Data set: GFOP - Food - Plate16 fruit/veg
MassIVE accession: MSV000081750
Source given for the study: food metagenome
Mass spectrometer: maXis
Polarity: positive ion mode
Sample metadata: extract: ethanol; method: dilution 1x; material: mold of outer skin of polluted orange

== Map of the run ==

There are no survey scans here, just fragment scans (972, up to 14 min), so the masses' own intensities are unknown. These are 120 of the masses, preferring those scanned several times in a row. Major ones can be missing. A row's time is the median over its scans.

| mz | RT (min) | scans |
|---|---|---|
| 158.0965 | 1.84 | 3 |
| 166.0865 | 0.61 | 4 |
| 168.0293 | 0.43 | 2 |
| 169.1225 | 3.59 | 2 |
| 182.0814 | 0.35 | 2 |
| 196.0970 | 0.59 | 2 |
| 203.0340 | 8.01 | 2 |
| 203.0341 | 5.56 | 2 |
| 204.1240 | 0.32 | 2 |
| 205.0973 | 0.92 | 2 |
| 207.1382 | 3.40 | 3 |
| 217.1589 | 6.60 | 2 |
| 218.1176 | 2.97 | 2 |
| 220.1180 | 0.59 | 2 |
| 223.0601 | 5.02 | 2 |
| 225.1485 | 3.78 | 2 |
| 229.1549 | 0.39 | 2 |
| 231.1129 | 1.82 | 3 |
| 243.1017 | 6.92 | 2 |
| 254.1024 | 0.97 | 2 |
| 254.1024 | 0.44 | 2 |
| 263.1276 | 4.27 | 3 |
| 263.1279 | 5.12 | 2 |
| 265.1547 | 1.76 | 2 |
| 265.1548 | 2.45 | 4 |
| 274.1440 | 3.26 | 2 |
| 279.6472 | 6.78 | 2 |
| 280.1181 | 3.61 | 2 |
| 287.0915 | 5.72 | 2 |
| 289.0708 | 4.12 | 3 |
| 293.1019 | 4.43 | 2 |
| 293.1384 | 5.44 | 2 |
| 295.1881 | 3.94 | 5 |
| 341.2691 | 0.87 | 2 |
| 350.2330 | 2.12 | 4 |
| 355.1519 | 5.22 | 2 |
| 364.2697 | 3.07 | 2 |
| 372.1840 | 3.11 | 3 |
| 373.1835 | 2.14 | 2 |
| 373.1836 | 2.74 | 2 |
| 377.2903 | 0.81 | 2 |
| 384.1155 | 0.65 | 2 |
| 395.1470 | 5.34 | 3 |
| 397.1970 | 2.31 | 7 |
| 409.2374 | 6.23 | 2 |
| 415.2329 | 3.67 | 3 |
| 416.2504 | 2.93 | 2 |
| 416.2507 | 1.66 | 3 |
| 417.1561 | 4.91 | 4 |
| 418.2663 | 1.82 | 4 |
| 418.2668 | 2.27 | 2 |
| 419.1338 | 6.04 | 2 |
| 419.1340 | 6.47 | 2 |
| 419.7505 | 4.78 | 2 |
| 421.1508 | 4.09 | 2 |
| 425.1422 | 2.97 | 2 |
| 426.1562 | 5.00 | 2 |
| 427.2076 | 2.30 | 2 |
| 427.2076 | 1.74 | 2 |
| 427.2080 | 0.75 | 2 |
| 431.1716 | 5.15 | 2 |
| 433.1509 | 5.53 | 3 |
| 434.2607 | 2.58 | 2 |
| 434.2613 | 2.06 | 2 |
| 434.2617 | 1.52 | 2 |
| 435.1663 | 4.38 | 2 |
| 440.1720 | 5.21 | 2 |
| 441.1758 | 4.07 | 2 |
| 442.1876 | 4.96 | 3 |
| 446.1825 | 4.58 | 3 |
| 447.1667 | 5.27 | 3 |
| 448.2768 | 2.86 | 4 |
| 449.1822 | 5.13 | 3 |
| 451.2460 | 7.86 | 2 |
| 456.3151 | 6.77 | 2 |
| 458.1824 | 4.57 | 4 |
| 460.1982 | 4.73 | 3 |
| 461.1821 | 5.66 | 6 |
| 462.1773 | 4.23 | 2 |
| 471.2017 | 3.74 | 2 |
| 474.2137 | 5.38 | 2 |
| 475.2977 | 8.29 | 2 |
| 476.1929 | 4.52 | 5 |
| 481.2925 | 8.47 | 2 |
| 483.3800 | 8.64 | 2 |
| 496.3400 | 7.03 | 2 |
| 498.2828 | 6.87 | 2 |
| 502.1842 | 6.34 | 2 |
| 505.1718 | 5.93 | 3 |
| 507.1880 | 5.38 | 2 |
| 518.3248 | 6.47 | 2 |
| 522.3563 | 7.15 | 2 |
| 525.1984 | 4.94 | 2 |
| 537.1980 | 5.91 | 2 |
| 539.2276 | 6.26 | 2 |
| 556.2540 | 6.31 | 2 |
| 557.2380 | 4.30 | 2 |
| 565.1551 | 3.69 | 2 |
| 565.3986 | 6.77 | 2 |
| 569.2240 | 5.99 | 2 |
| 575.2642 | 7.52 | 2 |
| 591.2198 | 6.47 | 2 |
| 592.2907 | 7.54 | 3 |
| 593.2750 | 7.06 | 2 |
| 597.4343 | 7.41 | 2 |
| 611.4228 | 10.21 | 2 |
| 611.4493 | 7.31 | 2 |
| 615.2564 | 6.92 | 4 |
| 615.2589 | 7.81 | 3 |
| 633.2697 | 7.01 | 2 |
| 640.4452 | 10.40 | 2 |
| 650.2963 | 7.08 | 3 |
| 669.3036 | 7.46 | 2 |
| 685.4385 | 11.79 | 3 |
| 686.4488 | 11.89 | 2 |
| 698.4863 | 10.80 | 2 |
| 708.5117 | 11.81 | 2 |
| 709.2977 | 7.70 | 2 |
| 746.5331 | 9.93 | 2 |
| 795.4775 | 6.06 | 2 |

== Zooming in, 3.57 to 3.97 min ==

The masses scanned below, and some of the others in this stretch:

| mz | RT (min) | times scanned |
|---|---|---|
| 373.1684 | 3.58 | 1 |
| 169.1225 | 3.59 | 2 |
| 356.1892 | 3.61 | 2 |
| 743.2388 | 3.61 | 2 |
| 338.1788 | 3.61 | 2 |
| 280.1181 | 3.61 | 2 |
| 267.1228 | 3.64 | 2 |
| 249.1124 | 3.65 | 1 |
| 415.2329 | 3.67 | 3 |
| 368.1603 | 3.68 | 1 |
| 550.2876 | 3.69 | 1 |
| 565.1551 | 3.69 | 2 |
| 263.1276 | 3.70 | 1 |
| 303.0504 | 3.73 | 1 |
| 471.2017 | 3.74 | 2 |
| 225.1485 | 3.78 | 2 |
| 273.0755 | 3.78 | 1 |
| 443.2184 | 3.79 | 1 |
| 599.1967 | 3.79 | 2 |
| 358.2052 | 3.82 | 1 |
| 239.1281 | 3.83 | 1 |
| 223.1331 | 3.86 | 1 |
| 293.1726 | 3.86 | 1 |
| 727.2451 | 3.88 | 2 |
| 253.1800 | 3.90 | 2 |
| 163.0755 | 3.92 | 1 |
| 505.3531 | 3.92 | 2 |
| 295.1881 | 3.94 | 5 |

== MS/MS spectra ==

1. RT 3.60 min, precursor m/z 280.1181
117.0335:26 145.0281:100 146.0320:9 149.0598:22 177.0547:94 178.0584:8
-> Composition C14H18NO5+; not identified further.
Annotated peaks:
117.0335: C8H5O+
145.0281: C9H5O2+
149.0598: C9H9O2+
177.0547: C10H9O3+

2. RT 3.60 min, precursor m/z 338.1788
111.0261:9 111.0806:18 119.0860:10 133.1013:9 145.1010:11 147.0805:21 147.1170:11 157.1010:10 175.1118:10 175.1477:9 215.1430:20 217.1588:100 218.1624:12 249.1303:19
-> Composition C18H28NO3S+; not identified further.
Annotated peaks:
111.0261: C6H7S+
111.0806: C7H11O+
119.0860: C9H11+
133.1013: C10H13+
145.1010: C11H13+
147.0805: C10H11O+
147.1170: C11H15+
157.1010: C12H13+
175.1118: C12H15O+
175.1477: C13H19+
215.1430: C15H19O+
217.1588: C15H21O+
249.1303: C15H21OS+ (loss of C3H7NO2)

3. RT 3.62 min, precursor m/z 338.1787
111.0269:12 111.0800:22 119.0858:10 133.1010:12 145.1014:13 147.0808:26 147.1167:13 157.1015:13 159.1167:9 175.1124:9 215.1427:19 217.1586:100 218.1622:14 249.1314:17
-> Composition C18H28NO3S+; not identified further.
Annotated peaks:
111.0269: C6H7S+
111.0800: C7H11O+
119.0858: C9H11+
133.1010: C10H13+
145.1014: C11H13+
147.0808: C10H11O+
147.1167: C11H15+
157.1015: C12H13+
159.1167: C12H15+
175.1124: C12H15O+
215.1427: C15H19O+
217.1586: C15H21O+
249.1314: C15H21OS+ (loss of C3H7NO2)

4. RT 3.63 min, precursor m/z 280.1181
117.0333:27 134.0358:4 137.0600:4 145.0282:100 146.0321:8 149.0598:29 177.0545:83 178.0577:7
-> Composition C14H18NO5+; not identified further.
Annotated peaks:
117.0333: C8H5O+
137.0600: C8H9O2+
145.0282: C9H5O2+
149.0598: C9H9O2+
177.0545: C10H9O3+

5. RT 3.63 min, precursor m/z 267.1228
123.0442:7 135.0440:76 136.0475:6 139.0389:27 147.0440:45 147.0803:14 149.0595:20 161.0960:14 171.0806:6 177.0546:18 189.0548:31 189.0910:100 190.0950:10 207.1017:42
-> Composition C14H19O5+; not identified further.
Annotated peaks:
123.0442: C7H7O2+
135.0440: C8H7O2+
139.0389: C7H7O3+
147.0440: C9H7O2+
147.0803: C10H11O+
149.0595: C9H9O2+
161.0960: C11H13O+
171.0806: C12H11O+
177.0546: C10H9O3+ (loss of C4H10O2)
189.0548: C11H9O3+
189.0910: C12H13O2+ (loss of C2H6O3)
207.1017: C12H15O3+ (loss of C2H4O2)

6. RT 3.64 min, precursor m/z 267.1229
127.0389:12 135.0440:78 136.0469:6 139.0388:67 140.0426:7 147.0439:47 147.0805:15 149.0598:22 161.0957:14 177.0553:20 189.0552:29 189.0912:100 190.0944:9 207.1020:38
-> Composition C14H19O5+; not identified further.
Annotated peaks:
127.0389: C6H7O3+
135.0440: C8H7O2+
139.0388: C7H7O3+
147.0439: C9H7O2+
147.0805: C10H11O+
149.0598: C9H9O2+
161.0957: C11H13O+
177.0553: C10H9O3+ (loss of C4H10O2)
189.0552: C11H9O3+
189.0912: C12H13O2+ (loss of C2H6O3)
207.1020: C12H15O3+ (loss of C2H4O2)

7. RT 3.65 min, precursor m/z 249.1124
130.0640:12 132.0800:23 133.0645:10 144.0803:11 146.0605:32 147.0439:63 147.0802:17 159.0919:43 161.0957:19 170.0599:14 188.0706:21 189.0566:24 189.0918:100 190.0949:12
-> Composition C14H17O4+; not identified further.
Annotated peaks:
133.0645: C9H9O+
147.0439: C9H7O2+
147.0802: C10H11O+
161.0957: C11H13O+ (loss of C3H4O3)
189.0918: C12H13O2+ (loss of C2H4O2)

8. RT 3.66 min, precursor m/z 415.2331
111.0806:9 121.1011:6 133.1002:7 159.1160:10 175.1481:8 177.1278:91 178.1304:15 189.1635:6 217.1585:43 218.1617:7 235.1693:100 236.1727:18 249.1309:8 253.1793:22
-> C21H35O8+; most likely C21H34O8 as [M+H]+. No structure assigned. Class: Prenol lipids.
Annotated peaks:
111.0806: C7H11O+
121.1011: C9H13+
133.1002: C10H13+
159.1160: C12H15+
175.1481: C13H19+
177.1278: C12H17O+
189.1635: C14H21+
217.1585: C15H21O+
235.1693: C15H23O2+
253.1793: C15H25O3+

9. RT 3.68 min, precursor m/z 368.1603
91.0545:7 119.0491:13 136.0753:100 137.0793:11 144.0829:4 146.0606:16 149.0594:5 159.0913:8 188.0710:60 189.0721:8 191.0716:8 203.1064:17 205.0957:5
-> Likely YW dipeptide, NC(Cc1ccc(O)cc1)C(=O)NC(Cc1c[nH]c2ccccc12)C(=O)O or a close isomer (C20H21N3O4, [M+H]+). Class: Carboxylic acids and derivatives.
Annotated peaks:
91.0545: C7H7+
119.0491: C8H7O+
136.0753: C8H10NO+
146.0606: C9H8NO+
149.0594: C9H9O2+
159.0913: C10H11N2+
188.0710: C11H10NO2+
203.1064: C13H15O2+

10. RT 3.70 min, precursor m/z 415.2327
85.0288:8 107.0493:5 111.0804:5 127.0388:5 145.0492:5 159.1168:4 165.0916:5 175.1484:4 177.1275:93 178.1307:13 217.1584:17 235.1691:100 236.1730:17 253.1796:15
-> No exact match. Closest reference: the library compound, CC(=O)CCC1=C(C)C(OC2OC(CO)C(O)C(O)C2O)C(O)CC1(C)C ([M+H]+ 389.2170), shifted by +26.0157 (+C2H2). That gives C21H34O8 ([M+H]+). The formula is firmer than the structure.
Annotated peaks:
85.0288: C4H5O2+
111.0804: C7H11O+
127.0388: C6H7O3+
159.1168: C12H15+
165.0916: C10H13O2+
175.1484: C13H19+
177.1275: C12H17O+
217.1584: C15H21O+
235.1691: C15H23O2+
253.1796: C15H25O3+

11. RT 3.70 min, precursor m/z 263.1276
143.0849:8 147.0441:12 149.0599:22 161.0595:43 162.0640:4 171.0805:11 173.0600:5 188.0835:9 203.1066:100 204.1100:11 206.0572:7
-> Composition C15H19O4+; not identified further.
Annotated peaks:
143.0849: C11H11+
147.0441: C9H7O2+
149.0599: C9H9O2+
161.0595: C10H9O2+
171.0805: C12H11O+ (loss of C3H8O3)
173.0600: C11H9O2+ (loss of C4H10O2)
203.1066: C13H15O2+ (loss of C2H4O2)

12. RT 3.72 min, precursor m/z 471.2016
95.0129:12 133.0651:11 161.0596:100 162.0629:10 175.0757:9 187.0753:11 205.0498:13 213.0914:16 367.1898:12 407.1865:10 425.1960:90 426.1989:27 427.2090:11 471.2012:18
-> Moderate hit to Limonin, CC1(C)OC2CC(=O)OCC23C1CC(=O)C1(C)C3CCC2(C)C(c3ccoc3)OC(=O)C3OC321; C26H30O8 as [M+H]+. The formula is firmer than the structure.
Annotated peaks:
95.0129: C5H3O2+
133.0651: C9H9O+
161.0596: C10H9O2+
175.0757: C11H11O2+
187.0753: C12H11O2+
205.0498: C11H9O4+
213.0914: C14H13O2+
367.1898: C23H27O4+
407.1865: C25H27O5+ (loss of CH2O2 + H2O)
425.1960: C25H29O6+ (loss of CH2O2)
471.2012: precursor

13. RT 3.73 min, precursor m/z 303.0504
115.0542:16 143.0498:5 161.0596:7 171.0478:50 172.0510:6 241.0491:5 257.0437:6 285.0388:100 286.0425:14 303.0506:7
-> Composition C15H11O7+; not identified further.
Annotated peaks:
115.0542: C9H7+
143.0498: C10H7O+
241.0491: C14H9O4+ (loss of CH2O3)
257.0437: C14H9O5+ (loss of CH2O2)
285.0388: C15H9O6+ (loss of H2O)
303.0506: precursor

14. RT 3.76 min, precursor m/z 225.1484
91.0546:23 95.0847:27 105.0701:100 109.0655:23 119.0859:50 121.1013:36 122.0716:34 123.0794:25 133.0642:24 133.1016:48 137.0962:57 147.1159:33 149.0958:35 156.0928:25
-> C13H21O3+; most likely C13H20O3 as [M+H]+. No structure assigned.
Annotated peaks:
91.0546: C7H7+
95.0847: C7H11+
105.0701: C8H9+
109.0655: C7H9O+
119.0859: C9H11+
121.1013: C9H13+
133.1016: C10H13+ (loss of C3H8O3)
137.0962: C9H13O+ (loss of C4H8O2)
147.1159: C11H15+ (loss of C2H6O3)
149.0958: C10H13O+ (loss of C3H8O2)
156.0928: C12H12+•

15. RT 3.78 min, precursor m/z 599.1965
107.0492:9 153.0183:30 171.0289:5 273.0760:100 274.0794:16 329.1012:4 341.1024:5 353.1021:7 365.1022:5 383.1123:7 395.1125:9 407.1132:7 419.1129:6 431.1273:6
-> C27H35O15+; most likely C27H34O15 as [M+H]+. No structure assigned.
Annotated peaks:
107.0492: C7H7O+
153.0183: C7H5O4+
171.0289: C7H7O5+
273.0760: C15H13O5+
329.1012: C18H17O6+
341.1024: C19H17O6+
419.1129: C24H19O7+

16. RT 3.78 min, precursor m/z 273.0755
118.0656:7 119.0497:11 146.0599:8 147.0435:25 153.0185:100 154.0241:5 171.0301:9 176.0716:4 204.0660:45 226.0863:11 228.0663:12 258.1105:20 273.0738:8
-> Tentatively naringenin, O=C1CC(c2ccc(O)cc2)Oc2cc(O)cc(O)c21 or a related isomer (C15H12O5, [M+H]+).
Annotated peaks:
119.0497: C8H7O+
147.0435: C9H7O2+
153.0185: C7H5O4+
273.0738: precursor
Structure candidates for C15H12O5 [M+H]+, most likely first:
naringenin, O=C1CC(c2ccc(O)cc2)Oc2cc(O)cc(O)c21 (0.24)
Naringenin chalcone, O=C(C=Cc1ccc(O)cc1)c1c(O)cc(O)cc1O (0.14)
something else (0.62)

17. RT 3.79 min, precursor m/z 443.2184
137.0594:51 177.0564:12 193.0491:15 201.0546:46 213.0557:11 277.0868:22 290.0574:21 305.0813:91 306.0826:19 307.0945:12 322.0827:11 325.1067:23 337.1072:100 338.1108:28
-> Ion formula probably C24H31N2O6+. Much of the strong signal is not assigned to this ion.

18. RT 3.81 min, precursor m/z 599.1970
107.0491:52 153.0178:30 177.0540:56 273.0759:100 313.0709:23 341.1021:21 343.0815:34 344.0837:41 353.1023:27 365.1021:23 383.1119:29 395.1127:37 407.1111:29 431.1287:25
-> C27H35O15+; most likely C27H34O15 as [M+H]+. No structure assigned.

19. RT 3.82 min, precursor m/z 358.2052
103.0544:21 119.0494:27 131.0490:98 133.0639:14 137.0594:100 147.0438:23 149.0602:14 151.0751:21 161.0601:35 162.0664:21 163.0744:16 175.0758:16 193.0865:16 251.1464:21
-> Ion formula probably C18H32NO4S+. Another ion of the same compound would help confirm this.
Annotated peaks:
103.0544: C8H7+
119.0494: C8H7O+
131.0490: C9H7O+
133.0639: C9H9O+
137.0594: C8H9O2+
147.0438: C9H7O2+
149.0602: C9H9O2+
151.0751: C9H11O2+
161.0601: C10H9O2+
175.0758: C11H11O2+
193.0865: C11H13O3+
251.1464: C15H23OS+

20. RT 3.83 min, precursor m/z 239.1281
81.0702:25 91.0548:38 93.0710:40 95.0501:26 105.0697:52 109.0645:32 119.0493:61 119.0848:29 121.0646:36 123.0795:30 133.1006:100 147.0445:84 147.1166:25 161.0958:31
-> C13H19O4+; most likely C13H18O4 as [M+H]+. No structure assigned.
Annotated peaks:
81.0702: C6H9+
91.0548: C7H7+
95.0501: C6H7O+
105.0697: C8H9+
109.0645: C7H9O+
119.0493: C8H7O+
119.0848: C9H11+
121.0646: C8H9O+
123.0795: C8H11O+
133.1006: C10H13+
147.1166: C11H15+ (loss of C2H4O4)
161.0958: C11H13O+ (loss of C2H6O3)

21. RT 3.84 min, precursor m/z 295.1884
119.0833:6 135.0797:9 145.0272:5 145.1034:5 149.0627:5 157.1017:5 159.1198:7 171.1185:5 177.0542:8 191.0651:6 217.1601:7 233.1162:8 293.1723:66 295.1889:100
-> Ion formula probably C15H28NaO4+.

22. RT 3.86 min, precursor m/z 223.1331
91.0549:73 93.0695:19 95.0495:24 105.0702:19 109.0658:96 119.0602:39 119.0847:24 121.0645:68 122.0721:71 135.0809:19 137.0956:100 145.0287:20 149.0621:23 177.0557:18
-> C13H19O3+; most likely C13H18O3 as [M+H]+. No structure assigned.
Annotated peaks:
91.0549: C7H7+
93.0695: C7H9+
95.0495: C6H7O+
105.0702: C8H9+
109.0658: C7H9O+
119.0847: C9H11+
121.0645: C8H9O+
122.0721: C8H10O+•
135.0809: C9H11O+ (loss of C4H8O2)
137.0956: C9H13O+ (loss of C4H6O2)

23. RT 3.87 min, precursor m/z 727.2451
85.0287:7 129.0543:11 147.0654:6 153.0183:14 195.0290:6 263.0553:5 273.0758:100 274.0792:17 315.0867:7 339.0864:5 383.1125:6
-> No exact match. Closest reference: Theaflavanoside II, CC1OC(OC2C(Oc3cc(O)c4c(c3)OC(c3ccc(O)cc3)CC4=O)OC(COC3OCC(O)C(O)C3O)C(O)C2O)C(O)C(O)C1O ([M+H]+ 713.2287), shifted by +14.0157 (+CH2). Likely C33H42O18, observed as [M+H]+. Suggests one more CH2 (methylated form or homolog). The link is tentative.
Annotated peaks:
85.0287: C4H5O2+
129.0543: C6H9O3+
147.0654: C6H11O4+
153.0183: C7H5O4+
195.0290: C9H7O5+
273.0758: C15H13O5+
315.0867: C17H15O6+
339.0864: C19H15O6+
383.1125: C21H19O7+

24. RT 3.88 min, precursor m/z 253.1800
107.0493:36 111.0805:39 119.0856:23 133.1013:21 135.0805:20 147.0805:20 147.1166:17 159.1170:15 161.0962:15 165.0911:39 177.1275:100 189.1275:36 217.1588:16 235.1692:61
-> Composition C15H25O3+; not identified further.
Annotated peaks:
107.0493: C7H7O+
111.0805: C7H11O+
119.0856: C9H11+
133.1013: C10H13+
135.0805: C9H11O+
147.1166: C11H15+
159.1170: C12H15+
165.0911: C10H13O2+ (loss of C5H12O)
177.1275: C12H17O+ (loss of C3H8O2)
189.1275: C13H17O+
217.1588: C15H21O+ (loss of 2 H2O)
235.1692: C15H23O2+ (loss of H2O)

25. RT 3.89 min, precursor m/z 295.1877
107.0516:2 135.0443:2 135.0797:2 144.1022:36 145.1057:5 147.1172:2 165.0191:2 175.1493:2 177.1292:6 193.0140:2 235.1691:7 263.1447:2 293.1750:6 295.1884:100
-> Small ions: 144.1022 C7H14NO2+. No formula scored well. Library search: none.

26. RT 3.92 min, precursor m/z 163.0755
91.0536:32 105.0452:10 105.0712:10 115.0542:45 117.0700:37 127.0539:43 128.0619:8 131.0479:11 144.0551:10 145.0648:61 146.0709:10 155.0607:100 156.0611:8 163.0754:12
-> C10H11O2+; most likely C10H10O2 as [M+H]+. No structure assigned.
Annotated peaks:
91.0536: C7H7+ (loss of C3H4O2)
115.0542: C9H7+ (loss of CH4O2)
117.0700: C9H9+ (loss of CH2O2)
127.0539: C10H7+ (loss of 2 H2O)
145.0648: C10H9O+ (loss of H2O)
163.0754: precursor
Structure candidates for C10H10O2 [M+H]+, most likely first:
p-hydroxyphenylbut-3-ene-2-one, CC(=O)C=Cc1ccc(O)cc1 (0.15)
something else (0.85)

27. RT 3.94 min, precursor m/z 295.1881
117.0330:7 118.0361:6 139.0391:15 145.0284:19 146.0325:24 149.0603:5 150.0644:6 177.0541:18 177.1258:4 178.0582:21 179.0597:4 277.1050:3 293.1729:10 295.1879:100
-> No formula scored well. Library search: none.

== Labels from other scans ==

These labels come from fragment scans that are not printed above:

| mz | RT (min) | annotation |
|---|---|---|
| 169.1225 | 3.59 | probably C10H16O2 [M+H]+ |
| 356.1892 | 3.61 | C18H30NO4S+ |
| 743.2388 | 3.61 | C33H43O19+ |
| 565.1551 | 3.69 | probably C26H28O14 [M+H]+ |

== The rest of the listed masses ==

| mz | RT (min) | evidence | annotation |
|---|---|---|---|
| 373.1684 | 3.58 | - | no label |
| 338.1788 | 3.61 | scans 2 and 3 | C18H28NO3S+ |
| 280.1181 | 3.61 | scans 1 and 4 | C14H18NO5+ |
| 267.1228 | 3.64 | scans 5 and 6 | C14H19O5+ |
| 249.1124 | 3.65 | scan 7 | C14H17O4+ |
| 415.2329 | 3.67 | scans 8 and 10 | probably C21H34O8 [M+H]+ |
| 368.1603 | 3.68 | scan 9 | likely YW dipeptide or an isomer, C20H21N3O4 [M+H]+ |
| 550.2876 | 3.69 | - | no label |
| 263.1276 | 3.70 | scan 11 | C15H19O4+ |
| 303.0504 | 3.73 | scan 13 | C15H11O7+ |
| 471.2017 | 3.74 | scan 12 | tentatively Limonin or an isomer, C26H30O8 [M+H]+ |
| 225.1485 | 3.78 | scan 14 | probably C13H20O3 [M+H]+ |
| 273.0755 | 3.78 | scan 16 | tentatively naringenin or an isomer, C15H12O5 [M+H]+ |
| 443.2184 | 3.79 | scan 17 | tentatively C24H31N2O6+ (the spectrum may be mixed) |
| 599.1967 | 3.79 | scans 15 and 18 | probably C27H34O15 [M+H]+ |
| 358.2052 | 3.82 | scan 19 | tentatively C18H32NO4S+ |
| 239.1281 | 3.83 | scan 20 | probably C13H18O4 [M+H]+ |
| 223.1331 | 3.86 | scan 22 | probably C13H18O3 [M+H]+ |
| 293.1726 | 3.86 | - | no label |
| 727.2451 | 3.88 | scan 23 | probably C33H42O18 [M+H]+ |
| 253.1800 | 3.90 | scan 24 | C15H25O3+ |
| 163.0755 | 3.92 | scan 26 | probably C10H10O2 [M+H]+ |
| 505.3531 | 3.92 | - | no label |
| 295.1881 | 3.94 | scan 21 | tentatively C15H28NaO4+ |